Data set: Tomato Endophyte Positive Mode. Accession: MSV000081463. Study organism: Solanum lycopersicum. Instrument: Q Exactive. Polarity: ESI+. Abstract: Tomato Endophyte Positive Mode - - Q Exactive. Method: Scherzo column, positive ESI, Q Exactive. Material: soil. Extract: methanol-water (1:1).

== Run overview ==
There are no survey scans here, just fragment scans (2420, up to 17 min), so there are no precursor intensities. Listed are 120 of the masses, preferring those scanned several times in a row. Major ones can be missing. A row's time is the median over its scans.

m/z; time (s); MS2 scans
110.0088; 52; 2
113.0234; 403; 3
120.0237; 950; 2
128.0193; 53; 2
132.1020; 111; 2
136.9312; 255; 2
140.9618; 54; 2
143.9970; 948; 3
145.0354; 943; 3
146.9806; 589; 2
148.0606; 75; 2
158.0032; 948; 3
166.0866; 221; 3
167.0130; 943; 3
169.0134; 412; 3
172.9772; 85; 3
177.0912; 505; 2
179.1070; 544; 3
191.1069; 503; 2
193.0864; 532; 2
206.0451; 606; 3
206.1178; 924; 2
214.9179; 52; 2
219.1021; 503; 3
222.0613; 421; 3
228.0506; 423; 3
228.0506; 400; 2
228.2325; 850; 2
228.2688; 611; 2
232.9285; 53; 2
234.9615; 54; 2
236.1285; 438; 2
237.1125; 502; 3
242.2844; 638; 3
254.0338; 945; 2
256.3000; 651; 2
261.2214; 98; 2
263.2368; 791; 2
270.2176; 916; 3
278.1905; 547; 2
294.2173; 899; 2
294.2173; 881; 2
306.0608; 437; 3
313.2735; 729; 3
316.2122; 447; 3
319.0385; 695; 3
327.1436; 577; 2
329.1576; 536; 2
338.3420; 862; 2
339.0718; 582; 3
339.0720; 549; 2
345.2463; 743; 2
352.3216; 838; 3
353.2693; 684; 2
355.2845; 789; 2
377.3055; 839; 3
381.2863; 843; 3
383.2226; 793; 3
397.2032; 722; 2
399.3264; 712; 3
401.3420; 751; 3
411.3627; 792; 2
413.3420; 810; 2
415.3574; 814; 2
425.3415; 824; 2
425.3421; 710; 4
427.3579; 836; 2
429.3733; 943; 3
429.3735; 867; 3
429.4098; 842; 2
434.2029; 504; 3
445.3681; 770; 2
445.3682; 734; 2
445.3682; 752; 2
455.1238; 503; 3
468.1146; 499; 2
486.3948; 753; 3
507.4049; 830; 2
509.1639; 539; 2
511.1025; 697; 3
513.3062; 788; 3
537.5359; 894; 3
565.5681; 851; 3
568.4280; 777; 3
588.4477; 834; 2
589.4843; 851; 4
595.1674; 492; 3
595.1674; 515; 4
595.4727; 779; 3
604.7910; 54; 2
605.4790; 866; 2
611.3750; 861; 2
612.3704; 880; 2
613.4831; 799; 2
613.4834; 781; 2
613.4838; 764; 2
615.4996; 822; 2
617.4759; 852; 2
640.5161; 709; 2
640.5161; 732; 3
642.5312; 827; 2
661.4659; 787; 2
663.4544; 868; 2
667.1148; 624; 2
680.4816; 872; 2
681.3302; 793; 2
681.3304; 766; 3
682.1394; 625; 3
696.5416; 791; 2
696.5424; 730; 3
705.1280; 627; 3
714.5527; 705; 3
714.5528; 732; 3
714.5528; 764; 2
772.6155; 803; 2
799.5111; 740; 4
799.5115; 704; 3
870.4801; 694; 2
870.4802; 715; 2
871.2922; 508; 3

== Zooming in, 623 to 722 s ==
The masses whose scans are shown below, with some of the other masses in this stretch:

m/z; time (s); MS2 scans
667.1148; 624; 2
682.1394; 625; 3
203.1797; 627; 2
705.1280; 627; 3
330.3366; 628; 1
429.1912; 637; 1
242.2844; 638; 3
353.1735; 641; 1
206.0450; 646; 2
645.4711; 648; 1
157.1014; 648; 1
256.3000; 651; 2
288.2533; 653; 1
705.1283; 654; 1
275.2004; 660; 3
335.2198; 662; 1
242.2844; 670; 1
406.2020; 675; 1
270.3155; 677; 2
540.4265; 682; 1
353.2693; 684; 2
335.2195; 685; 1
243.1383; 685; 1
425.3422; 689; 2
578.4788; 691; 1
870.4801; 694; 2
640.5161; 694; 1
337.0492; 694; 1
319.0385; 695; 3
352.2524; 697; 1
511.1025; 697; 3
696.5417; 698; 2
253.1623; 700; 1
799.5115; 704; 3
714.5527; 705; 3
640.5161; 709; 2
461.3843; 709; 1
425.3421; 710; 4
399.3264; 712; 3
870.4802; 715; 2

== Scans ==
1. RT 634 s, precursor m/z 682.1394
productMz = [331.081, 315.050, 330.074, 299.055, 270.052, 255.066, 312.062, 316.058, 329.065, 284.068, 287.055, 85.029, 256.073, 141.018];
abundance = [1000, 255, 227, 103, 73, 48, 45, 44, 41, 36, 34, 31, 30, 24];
Ranked ion formulas (unconfirmed): C32H28NO16+, score 0.25; C25H33NO19P+, score 0.09. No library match.

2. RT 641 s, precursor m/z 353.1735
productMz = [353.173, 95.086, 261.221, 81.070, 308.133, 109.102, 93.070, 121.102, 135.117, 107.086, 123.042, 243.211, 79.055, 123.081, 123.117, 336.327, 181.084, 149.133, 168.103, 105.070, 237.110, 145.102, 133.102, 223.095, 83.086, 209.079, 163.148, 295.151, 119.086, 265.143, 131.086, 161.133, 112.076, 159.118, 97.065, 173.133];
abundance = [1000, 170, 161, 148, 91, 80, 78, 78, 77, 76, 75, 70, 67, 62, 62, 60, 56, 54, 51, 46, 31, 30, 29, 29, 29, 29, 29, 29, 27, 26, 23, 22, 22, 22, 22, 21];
C20H26NaO4+; most likely C20H26O4 as [M+Na]+. No structure assigned.
Peak formulas, by exact mass: m/z 79.055 C6H7+; m/z 81.070 C6H9+; m/z 83.086 C6H11+; m/z 93.070 C7H9+; m/z 95.086 C7H11+; m/z 97.065 C6H9O+; m/z 105.070 C8H9+; m/z 107.086 C8H11+; m/z 109.102 C8H13+; m/z 119.086 C9H11+; m/z 121.102 C9H13+; m/z 123.042 C5H8NaO2+; m/z 123.081 C8H11O+; m/z 123.117 C9H15+; m/z 131.086 C10H11+; m/z 133.102 C10H13+; m/z 135.117 C10H15+; m/z 145.102 C11H13+; m/z 149.133 C11H17+; m/z 161.133 C12H17+ loss of C8H9NaO4; m/z 163.148 C12H19+ loss of C8H7NaO4; m/z 173.133 C13H17+ loss of C7H9NaO4; m/z 181.084 C8H14NaO3+ loss of C12H12O; m/z 209.079 C9H14NaO4+ loss of C11H12; m/z 223.095 C10H16NaO4+ loss of C10H10; m/z 237.110 C11H18NaO4+ loss of C9H8; m/z 353.173 C20H26NaO4+ precursor
Chance of each structure for C20H26O4 [M+Na]+: Carnosol, CC(C)c1cc2c(c(O)c1O)C13CCCC(C)(C)C1CC2OC3=O 0.20; other 0.80

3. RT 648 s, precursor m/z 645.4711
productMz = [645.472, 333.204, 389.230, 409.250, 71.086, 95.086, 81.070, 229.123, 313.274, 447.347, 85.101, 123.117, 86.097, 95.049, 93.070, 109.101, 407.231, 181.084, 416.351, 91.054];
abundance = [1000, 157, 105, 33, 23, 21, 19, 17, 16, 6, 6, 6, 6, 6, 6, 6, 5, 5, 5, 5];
Best ion formula, uncertain: C37H66NaO7+.
Peak formulas, by exact mass: m/z 71.086 C5H11+; m/z 81.070 C6H9+; m/z 95.086 C7H11+; m/z 229.123 C15H17O2+; m/z 313.274 C19H37O3+; m/z 333.204 C18H30NaO4+; m/z 389.230 C21H34NaO5+; m/z 645.472 C37H66NaO7+ precursor

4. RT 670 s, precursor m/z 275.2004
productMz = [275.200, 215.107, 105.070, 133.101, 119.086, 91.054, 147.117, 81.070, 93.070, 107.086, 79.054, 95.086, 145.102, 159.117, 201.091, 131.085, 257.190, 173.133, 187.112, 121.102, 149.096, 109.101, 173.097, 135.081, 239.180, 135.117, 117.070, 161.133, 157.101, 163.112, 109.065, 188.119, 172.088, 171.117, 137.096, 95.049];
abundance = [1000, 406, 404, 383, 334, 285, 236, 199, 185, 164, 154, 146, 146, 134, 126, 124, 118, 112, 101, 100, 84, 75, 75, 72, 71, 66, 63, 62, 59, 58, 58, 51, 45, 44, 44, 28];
The ion is C18H27O2+. Class: Fatty Acyls. Possibly formed in the source.
Peak formulas, by exact mass: m/z 79.054 C6H7+ loss of C12H20O2; m/z 81.070 C6H9+ loss of C12H18O2; m/z 91.054 C7H7+ loss of C11H20O2; m/z 93.070 C7H9+ loss of C11H18O2; m/z 95.049 C6H7O+ loss of C12H20O; m/z 95.086 C7H11+ loss of C11H16O2; m/z 105.070 C8H9+ loss of C10H18O2; m/z 107.086 C8H11+ loss of C10H16O2; m/z 109.065 C7H9O+ loss of C11H18O; m/z 109.101 C8H13+ loss of C10H14O2; m/z 117.070 C9H9+ loss of C9H18O2; m/z 119.086 C9H11+ loss of C9H16O2; m/z 121.102 C9H13+ loss of C9H14O2; m/z 131.085 C10H11+ loss of C8H16O2; m/z 133.101 C10H13+ loss of C8H14O2; m/z 135.081 C9H11O+ loss of C9H16O; m/z 135.117 C10H15+ loss of C8H12O2; m/z 137.096 C9H13O+ loss of C9H14O; m/z 145.102 C11H13+ loss of C7H14O2; m/z 147.117 C11H15+ loss of C7H12O2; m/z 149.096 C10H13O+ loss of C8H14O; m/z 157.101 C12H13+ loss of C6H14O2; m/z 159.117 C12H15+ loss of C6H12O2; m/z 161.133 C12H17+ loss of C6H10O2; m/z 163.112 C11H15O+ loss of C7H12O; m/z 171.117 C13H15+ loss of C5H12O2; m/z 172.088 C12H12O+•; m/z 173.097 C12H13O+ loss of C6H14O; m/z 173.133 C13H17+ loss of C5H10O2; m/z 187.112 C13H15O+ loss of C5H12O; m/z 188.119 C13H16O+•; m/z 239.180 C18H23+ loss of 2 H2O; m/z 257.190 C18H25O+ loss of H2O; m/z 275.200 C18H27O2+ precursor

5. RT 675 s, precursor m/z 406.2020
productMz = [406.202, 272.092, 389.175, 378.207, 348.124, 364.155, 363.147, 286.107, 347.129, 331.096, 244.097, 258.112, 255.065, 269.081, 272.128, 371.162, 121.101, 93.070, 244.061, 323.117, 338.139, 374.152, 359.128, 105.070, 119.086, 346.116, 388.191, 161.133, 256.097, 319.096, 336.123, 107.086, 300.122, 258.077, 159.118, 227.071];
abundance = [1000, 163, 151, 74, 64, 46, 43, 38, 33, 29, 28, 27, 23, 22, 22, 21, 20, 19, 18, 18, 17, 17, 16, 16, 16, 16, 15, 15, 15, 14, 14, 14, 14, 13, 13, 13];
Mass differences fit NH3 to 389.175, CO to 378.207, C3H6 to 364.155, C3H9N to 347.129. Ranked ion formulas (unconfirmed): C25H28NO4+, score 0.82; C17H32N3O6S+, score 0.17. If C25H28NO4+: fragment formulas: 389.175 C25H25O4+, 388.191 C25H26NO3+, 378.207 C24H28NO3+, 364.155 C22H22NO4+, 348.124 C21H18NO4+, 347.129 C22H19O4+, 338.139 C20H20NO4+, 336.123 C20H18NO4+, 319.096 C20H15O4+, 300.122 C17H18NO4+, 286.107 C16H16NO4+, 272.128 C16H18NO3+, 272.092 C15H14NO4+, 269.081 C16H13O4+, 258.112 C15H16NO3+, 258.077 C14H12NO4+, 256.097 C15H14NO3+, 255.065 C15H11O4+, 244.097 C14H14NO3+, 244.061 C13H10NO4+, 227.071 C14H11O3+, 161.133 C12H17+, 159.118 C12H15+, 121.101 C9H13+, 119.086 C9H11+, 107.086 C8H11+, 105.070 C8H9+, 93.070 C7H9+. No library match.

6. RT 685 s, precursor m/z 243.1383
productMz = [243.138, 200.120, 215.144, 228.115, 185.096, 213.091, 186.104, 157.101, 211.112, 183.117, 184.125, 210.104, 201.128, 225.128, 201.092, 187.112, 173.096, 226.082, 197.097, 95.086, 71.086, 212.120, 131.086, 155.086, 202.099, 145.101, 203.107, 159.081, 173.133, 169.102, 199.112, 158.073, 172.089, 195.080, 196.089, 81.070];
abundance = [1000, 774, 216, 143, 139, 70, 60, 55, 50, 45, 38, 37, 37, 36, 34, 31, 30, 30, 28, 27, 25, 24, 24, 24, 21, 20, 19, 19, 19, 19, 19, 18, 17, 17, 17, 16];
The ion is C16H19O2+.
Peak formulas, by exact mass: m/z 157.101 C12H13+ loss of C4H6O2; m/z 183.117 C14H15+ loss of C2H4O2; m/z 185.096 C13H13O+ loss of C3H6O; m/z 200.120 C14H16O+•; m/z 201.092 C13H13O2+ loss of C3H6; m/z 201.128 C14H17O+ loss of C2H2O; m/z 211.112 C15H15O+ loss of CH4O; m/z 213.091 C14H13O2+ loss of C2H6; m/z 215.144 C15H19O+ loss of CO; m/z 225.128 C16H17O+ loss of H2O; m/z 228.115 C15H16O2+•; m/z 243.138 C16H19O2+ precursor

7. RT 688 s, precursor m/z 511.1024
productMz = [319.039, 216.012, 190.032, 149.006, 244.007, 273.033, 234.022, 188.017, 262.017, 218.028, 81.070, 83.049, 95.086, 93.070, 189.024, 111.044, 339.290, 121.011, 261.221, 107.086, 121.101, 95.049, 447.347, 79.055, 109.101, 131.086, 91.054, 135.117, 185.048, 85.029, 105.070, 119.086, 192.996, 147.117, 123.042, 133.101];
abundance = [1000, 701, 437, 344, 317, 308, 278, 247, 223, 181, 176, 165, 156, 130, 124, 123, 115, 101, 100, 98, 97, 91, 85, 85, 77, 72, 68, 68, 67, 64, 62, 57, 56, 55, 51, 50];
By mass alone: 147.117 C11H15+, 135.117 C10H15+, 131.086 C10H11+, 121.101 C9H13+, 119.086 C9H11+, 109.101 C8H13+, 107.086 C8H11+, 105.070 C8H9+, 95.086 C7H11+, 93.070 C7H9+, 91.054 C7H7+, 85.029 C4H5O2+, 81.070 C6H9+, 79.055 C6H7+. No confident formula. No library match.

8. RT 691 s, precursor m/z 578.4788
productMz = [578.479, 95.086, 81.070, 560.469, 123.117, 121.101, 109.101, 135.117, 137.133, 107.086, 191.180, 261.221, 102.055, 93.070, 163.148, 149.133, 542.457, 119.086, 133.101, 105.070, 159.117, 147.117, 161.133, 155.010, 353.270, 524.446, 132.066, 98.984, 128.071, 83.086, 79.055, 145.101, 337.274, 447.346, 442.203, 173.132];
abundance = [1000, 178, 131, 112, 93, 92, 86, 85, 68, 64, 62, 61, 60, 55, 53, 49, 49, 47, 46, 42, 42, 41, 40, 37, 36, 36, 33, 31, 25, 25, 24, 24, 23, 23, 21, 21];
The ion is C35H64NO5+.
Peak formulas, by exact mass: m/z 79.055 C6H7+; m/z 81.070 C6H9+; m/z 83.086 C6H11+; m/z 93.070 C7H9+; m/z 95.086 C7H11+; m/z 102.055 C4H8NO2+; m/z 105.070 C8H9+; m/z 107.086 C8H11+; m/z 109.101 C8H13+; m/z 119.086 C9H11+; m/z 121.101 C9H13+; m/z 123.117 C9H15+; m/z 128.071 C6H10NO2+; m/z 132.066 C5H10NO3+; m/z 133.101 C10H13+; m/z 135.117 C10H15+; m/z 137.133 C10H17+; m/z 145.101 C11H13+; m/z 147.117 C11H15+; m/z 149.133 C11H17+; m/z 159.117 C12H15+; m/z 161.133 C12H17+; m/z 163.148 C12H19+; m/z 173.132 C13H17+; m/z 191.180 C14H23+; m/z 261.221 C18H29O+; m/z 337.274 C21H37O3+; m/z 353.270 C21H37O4+; m/z 447.346 C28H47O4+ loss of C7H17NO; m/z 524.446 C35H58NO2+ loss of 3 H2O; m/z 542.457 C35H60NO3+ loss of 2 H2O; m/z 560.469 C35H62NO4+ loss of H2O; m/z 578.479 C35H64NO5+ precursor

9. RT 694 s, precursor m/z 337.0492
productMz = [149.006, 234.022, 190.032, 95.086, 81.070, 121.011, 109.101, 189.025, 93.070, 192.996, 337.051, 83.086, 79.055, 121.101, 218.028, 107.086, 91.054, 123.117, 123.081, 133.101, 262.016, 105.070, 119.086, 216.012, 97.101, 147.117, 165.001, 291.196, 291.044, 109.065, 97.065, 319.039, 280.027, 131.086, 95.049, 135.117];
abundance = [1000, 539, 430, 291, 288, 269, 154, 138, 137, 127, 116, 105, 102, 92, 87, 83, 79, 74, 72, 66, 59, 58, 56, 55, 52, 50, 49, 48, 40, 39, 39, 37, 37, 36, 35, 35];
C14H13N2O6S+; most likely C14H12N2O6S as [M+H]+. No structure assigned. Class: Carboxylic acids and derivatives.
Peak formulas, by exact mass: m/z 79.055 C6H7+; m/z 81.070 C6H9+; m/z 91.054 C7H7+; m/z 93.070 C7H9+; m/z 105.070 C8H9+; m/z 121.011 C7H5S+; m/z 149.006 C8H5OS+ loss of C6H8N2O5; m/z 165.001 C8H5O2S+ loss of C6H8N2O4; m/z 189.025 C10H7NOS+•; m/z 190.032 C10H8NOS+ loss of C4H5NO5; m/z 192.996 C9H5O3S+ loss of C5H8N2O3; m/z 216.012 C11H6NO2S+ loss of C3H7NO4; m/z 218.028 C11H8NO2S+ loss of C3H5NO4; m/z 234.022 C11H8NO3S+ loss of C3H5NO3; m/z 262.016 C12H8NO4S+ loss of C2H5NO2; m/z 291.044 C13H11N2O4S+ loss of CH2O2; m/z 337.051 C14H13N2O6S+ precursor

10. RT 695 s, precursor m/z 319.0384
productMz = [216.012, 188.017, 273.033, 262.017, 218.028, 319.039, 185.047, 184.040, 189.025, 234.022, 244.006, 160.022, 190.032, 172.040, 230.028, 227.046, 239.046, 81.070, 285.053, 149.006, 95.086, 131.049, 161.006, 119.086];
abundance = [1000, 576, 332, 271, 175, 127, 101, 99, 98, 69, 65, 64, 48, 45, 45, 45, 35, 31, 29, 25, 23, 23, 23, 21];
Elutes with scan 9, and the two masses fit one molecule, C14H12N2O6S, as [M+H]+ there and [M+H-H2O]+ here. So this ion is probably C14H11N2O5S+.
Peak formulas, by exact mass: m/z 160.022 C9H6NS+ loss of C5H5NO5; m/z 172.040 C10H6NO2+ loss of C4H5NO3S; m/z 184.040 C11H6NO2+ loss of C3H5NO3S; m/z 185.047 C11H7NO2+•; m/z 188.017 C10H6NOS+ loss of C4H5NO4; m/z 190.032 C10H8NOS+ loss of C4H3NO4; m/z 216.012 C11H6NO2S+ loss of C3H5NO3; m/z 218.028 C11H8NO2S+ loss of C3H3NO3; m/z 227.046 C12H7N2O3+ loss of C2H4O2S; m/z 230.028 C12H8NO2S+ loss of C2H3NO3; m/z 234.022 C11H8NO3S+ loss of C3H3NO2; m/z 262.017 C12H8NO4S+ loss of C2H3NO; m/z 273.033 C13H9N2O3S+ loss of CH2O2; m/z 319.039 C14H11N2O5S+ precursor

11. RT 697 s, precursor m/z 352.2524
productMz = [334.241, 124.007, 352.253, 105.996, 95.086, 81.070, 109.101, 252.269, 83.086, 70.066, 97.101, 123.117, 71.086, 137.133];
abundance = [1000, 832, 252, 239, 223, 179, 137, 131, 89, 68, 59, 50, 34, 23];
C17H38NO4S+; most likely C17H37NO4S as [M+H]+. No structure assigned. Class: Organic sulfonic acids and derivatives.
Peak formulas, by exact mass: m/z 70.066 C4H8N+; m/z 81.070 C6H9+; m/z 83.086 C6H11+; m/z 95.086 C7H11+; m/z 97.101 C7H13+; m/z 105.996 C2H4NO2S+; m/z 109.101 C8H13+; m/z 123.117 C9H15+; m/z 124.007 C2H6NO3S+; m/z 252.269 C17H34N+; m/z 334.241 C17H36NO3S+ loss of H2O; m/z 352.253 C17H38NO4S+ precursor

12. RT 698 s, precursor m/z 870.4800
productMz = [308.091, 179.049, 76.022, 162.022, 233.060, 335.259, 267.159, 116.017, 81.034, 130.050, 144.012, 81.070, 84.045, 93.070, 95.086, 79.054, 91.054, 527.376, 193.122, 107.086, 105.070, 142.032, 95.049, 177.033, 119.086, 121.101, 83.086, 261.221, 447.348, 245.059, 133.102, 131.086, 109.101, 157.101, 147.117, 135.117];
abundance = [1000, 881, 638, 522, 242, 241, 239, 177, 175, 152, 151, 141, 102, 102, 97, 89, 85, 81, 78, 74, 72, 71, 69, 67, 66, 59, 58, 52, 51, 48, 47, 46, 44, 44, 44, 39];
By mass alone: 130.050 C5H8NO3+, 121.101 C9H13+, 119.086 C9H11+, 107.086 C8H11+, 105.070 C8H9+, 95.086 C7H11+, 93.070 C7H9+, 91.054 C7H7+, 84.045 C4H6NO+, 83.086 C6H11+, 81.070 C6H9+, 81.034 C5H5O+, 79.054 C6H7+. No confident formula. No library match.

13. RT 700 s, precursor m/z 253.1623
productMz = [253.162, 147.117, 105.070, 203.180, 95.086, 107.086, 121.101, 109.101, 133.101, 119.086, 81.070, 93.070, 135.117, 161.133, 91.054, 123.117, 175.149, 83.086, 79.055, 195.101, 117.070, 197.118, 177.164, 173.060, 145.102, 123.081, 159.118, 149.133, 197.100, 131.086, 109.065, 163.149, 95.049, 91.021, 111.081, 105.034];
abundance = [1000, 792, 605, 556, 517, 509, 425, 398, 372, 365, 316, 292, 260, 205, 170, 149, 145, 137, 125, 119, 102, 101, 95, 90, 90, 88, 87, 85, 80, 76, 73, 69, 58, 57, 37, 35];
Best ion formula, uncertain: C15H25OS+.
Peak formulas, by exact mass: m/z 79.055 C6H7+ loss of C9H18OS; m/z 81.070 C6H9+ loss of C9H16OS; m/z 83.086 C6H11+ loss of C9H14OS; m/z 91.021 C3H7OS+ loss of C12H18; m/z 91.054 C7H7+ loss of C8H18OS; m/z 93.070 C7H9+ loss of C8H16OS; m/z 95.049 C6H7O+ loss of C9H18S; m/z 95.086 C7H11+ loss of C8H14OS; m/z 105.034 C7H5O+; m/z 105.070 C8H9+ loss of C7H16OS; m/z 107.086 C8H11+ loss of C7H14OS; m/z 109.065 C7H9O+ loss of C8H16S; m/z 109.101 C8H13+ loss of C7H12OS; m/z 111.081 C7H11O+ loss of C8H14S; m/z 117.070 C9H9+; m/z 119.086 C9H11+ loss of C6H14OS; m/z 121.101 C9H13+ loss of C6H12OS; m/z 123.081 C8H11O+ loss of C7H14S; m/z 123.117 C9H15+ loss of C6H10OS; m/z 131.086 C10H11+; m/z 133.101 C10H13+ loss of C5H12OS; m/z 135.117 C10H15+ loss of C5H10OS; m/z 145.102 C11H13+; m/z 147.117 C11H15+ loss of C4H10OS; m/z 149.133 C11H17+ loss of C4H8OS; m/z 159.118 C12H15+; m/z 161.133 C12H17+ loss of C3H8OS; m/z 163.149 C12H19+ loss of C3H6OS; m/z 175.149 C13H19+ loss of C2H6OS; m/z 177.164 C13H21+ loss of C2H4OS; m/z 197.100 C11H17OS+ loss of C4H8; m/z 203.180 C15H23+ loss of H2OS; m/z 253.162 C15H25OS+ precursor

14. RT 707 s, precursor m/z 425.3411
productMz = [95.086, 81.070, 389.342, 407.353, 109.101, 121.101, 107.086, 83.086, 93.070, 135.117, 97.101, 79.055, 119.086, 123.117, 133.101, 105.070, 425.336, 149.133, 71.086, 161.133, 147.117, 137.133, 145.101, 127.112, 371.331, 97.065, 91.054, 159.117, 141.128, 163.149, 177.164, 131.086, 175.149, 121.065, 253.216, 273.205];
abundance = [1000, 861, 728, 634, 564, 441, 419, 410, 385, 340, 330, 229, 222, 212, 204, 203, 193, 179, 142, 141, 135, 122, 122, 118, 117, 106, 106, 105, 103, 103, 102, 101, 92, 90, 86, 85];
The ion is C29H45O2+.
Peak formulas, by exact mass: m/z 71.086 C5H11+; m/z 79.055 C6H7+; m/z 81.070 C6H9+; m/z 83.086 C6H11+; m/z 91.054 C7H7+; m/z 93.070 C7H9+; m/z 95.086 C7H11+; m/z 97.065 C6H9O+; m/z 97.101 C7H13+; m/z 105.070 C8H9+; m/z 107.086 C8H11+; m/z 109.101 C8H13+; m/z 119.086 C9H11+; m/z 121.065 C8H9O+; m/z 121.101 C9H13+; m/z 123.117 C9H15+; m/z 127.112 C8H15O+; m/z 131.086 C10H11+; m/z 133.101 C10H13+; m/z 135.117 C10H15+; m/z 137.133 C10H17+; m/z 141.128 C9H17O+; m/z 145.101 C11H13+; m/z 147.117 C11H15+; m/z 149.133 C11H17+; m/z 159.117 C12H15+; m/z 161.133 C12H17+; m/z 163.149 C12H19+; m/z 175.149 C13H19+; m/z 177.164 C13H21+; m/z 253.216 C16H29O2+ loss of C13H16; m/z 371.331 C26H43O+ loss of C3H2O

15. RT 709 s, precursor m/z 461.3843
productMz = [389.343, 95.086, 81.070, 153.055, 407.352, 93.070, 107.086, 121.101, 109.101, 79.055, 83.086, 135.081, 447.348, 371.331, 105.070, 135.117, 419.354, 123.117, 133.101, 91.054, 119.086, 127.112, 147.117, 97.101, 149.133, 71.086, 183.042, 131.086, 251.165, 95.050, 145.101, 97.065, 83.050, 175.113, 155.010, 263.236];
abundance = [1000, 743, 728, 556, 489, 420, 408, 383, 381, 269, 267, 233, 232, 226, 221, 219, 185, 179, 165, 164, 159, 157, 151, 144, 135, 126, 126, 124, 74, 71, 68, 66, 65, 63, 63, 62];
C26H53O6+; most likely C26H52O6 as [M+H]+. No structure assigned.
Peak formulas, by exact mass: m/z 71.086 C5H11+; m/z 79.055 C6H7+; m/z 81.070 C6H9+; m/z 83.050 C5H7O+; m/z 83.086 C6H11+; m/z 91.054 C7H7+; m/z 93.070 C7H9+; m/z 95.050 C6H7O+; m/z 95.086 C7H11+; m/z 97.065 C6H9O+; m/z 97.101 C7H13+; m/z 105.070 C8H9+; m/z 107.086 C8H11+; m/z 109.101 C8H13+; m/z 119.086 C9H11+; m/z 121.101 C9H13+; m/z 123.117 C9H15+; m/z 127.112 C8H15O+; m/z 131.086 C10H11+; m/z 133.101 C10H13+; m/z 135.081 C9H11O+; m/z 135.117 C10H15+; m/z 145.101 C11H13+; m/z 147.117 C11H15+; m/z 149.133 C11H17+; m/z 153.055 C8H9O3+; m/z 175.113 C12H15O+; m/z 251.165 C15H23O3+; m/z 371.331 C26H43O+; m/z 389.343 C26H45O2+; m/z 407.352 C26H47O3+ loss of 3 H2O
Chance of each structure for C26H52O6 [M+H]+: 2,16,17,21-tetrahydroxyhexacosanoic acid, CCCCCC(O)CCCC(O)C(O)CCCCCCCCCCCCCC(O)C(=O)O 0.11; [1,2,2,3,3-pentakis(hydroxymethyl)cycloicosyl]methanol, OCC1(CO)CCCCCCCCCCCCCCCCCC(CO)(CO)C1(CO)CO 0.03; other 0.86

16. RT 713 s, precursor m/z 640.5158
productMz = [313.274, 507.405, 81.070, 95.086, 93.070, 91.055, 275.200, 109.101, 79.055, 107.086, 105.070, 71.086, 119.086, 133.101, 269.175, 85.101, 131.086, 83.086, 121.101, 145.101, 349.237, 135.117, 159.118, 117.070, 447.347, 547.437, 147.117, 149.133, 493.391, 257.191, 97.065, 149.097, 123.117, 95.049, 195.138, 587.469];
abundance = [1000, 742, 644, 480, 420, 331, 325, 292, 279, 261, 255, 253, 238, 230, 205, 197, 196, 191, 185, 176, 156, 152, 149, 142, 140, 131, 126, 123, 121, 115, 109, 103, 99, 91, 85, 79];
C37H70NO7+; most likely C37H66O7 as [M+NH4]+. No structure assigned.
Peak formulas, by exact mass: m/z 71.086 C5H11+; m/z 79.055 C6H7+; m/z 81.070 C6H9+; m/z 83.086 C6H11+; m/z 85.101 C6H13+; m/z 91.055 C7H7+; m/z 93.070 C7H9+; m/z 95.049 C6H7O+; m/z 95.086 C7H11+; m/z 97.065 C6H9O+; m/z 105.070 C8H9+; m/z 107.086 C8H11+; m/z 109.101 C8H13+; m/z 117.070 C9H9+; m/z 119.086 C9H11+; m/z 121.101 C9H13+; m/z 123.117 C9H15+; m/z 131.086 C10H11+; m/z 133.101 C10H13+; m/z 135.117 C10H15+; m/z 145.101 C11H13+; m/z 147.117 C11H15+; m/z 149.097 C10H13O+; m/z 149.133 C11H17+; m/z 159.118 C12H15+; m/z 195.138 C12H19O2+; m/z 257.191 C18H25O+; m/z 269.175 C15H25O4+; m/z 275.200 C18H27O2+; m/z 313.274 C19H37O3+; m/z 349.237 C21H33O4+; m/z 493.391 C30H53O5+ loss of C7H17NO2; m/z 507.405 C31H55O5+ loss of C6H15NO2; m/z 547.437 C34H59O5+; m/z 587.469 C37H63O5+ loss of 2 H2O + NH3

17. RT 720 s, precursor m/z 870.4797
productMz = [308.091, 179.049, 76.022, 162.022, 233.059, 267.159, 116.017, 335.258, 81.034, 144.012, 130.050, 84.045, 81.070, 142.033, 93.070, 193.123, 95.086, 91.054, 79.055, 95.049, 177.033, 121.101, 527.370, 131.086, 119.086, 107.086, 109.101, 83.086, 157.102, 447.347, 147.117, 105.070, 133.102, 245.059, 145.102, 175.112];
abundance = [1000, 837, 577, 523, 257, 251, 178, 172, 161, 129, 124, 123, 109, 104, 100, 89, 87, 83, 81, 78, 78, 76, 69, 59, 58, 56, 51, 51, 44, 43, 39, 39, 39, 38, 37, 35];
By mass alone: 131.086 C10H11+, 130.050 C5H8NO3+, 121.101 C9H13+, 119.086 C9H11+, 109.101 C8H13+, 107.086 C8H11+, 95.086 C7H11+, 93.070 C7H9+, 91.054 C7H7+, 84.045 C4H6NO+, 83.086 C6H11+, 81.070 C6H9+, 81.034 C5H5O+, 79.055 C6H7+. No confident formula. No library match.

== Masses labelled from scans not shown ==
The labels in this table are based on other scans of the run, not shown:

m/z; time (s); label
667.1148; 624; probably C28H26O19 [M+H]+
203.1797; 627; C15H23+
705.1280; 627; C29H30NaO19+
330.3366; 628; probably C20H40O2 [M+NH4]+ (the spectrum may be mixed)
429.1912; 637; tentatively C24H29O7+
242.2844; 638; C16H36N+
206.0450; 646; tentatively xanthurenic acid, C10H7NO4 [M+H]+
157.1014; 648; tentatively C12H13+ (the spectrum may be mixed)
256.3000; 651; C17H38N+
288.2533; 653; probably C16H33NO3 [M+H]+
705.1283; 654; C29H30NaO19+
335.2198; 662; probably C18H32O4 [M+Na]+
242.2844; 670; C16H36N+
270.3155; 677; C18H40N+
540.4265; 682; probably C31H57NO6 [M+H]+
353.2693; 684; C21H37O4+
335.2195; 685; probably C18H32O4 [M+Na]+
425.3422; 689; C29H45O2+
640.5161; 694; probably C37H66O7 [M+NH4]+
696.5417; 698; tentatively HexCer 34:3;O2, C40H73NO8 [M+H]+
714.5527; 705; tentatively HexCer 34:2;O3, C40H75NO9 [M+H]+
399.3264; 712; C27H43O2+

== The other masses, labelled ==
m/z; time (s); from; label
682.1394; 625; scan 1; unknown
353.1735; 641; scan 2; probably C20H26O4 [M+Na]+
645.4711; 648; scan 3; tentatively C37H66NaO7+
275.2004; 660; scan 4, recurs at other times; C18H27O2+ (perhaps background, or a peak's tail)
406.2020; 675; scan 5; unknown
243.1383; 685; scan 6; C16H19O2+
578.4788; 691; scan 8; C35H64NO5+
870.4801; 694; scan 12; unknown
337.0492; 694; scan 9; probably C14H12N2O6S [M+H]+
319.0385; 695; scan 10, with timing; probably [M+H-H2O]+ of the molecule that gives 337.0492 (C14H12N2O6S)
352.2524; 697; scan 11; probably C17H37NO4S [M+H]+
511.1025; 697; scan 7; unknown
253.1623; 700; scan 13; tentatively C15H25OS+
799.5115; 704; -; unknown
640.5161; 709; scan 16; probably C37H66O7 [M+NH4]+
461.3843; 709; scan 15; probably C26H52O6 [M+H]+
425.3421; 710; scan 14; C29H45O2+
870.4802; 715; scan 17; unknown

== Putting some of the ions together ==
- At 694 s, 2 masses probably come from one molecule, C14H12N2O6S: 337.0492 [M+H]+ and 319.0385 [M+H-H2O]+.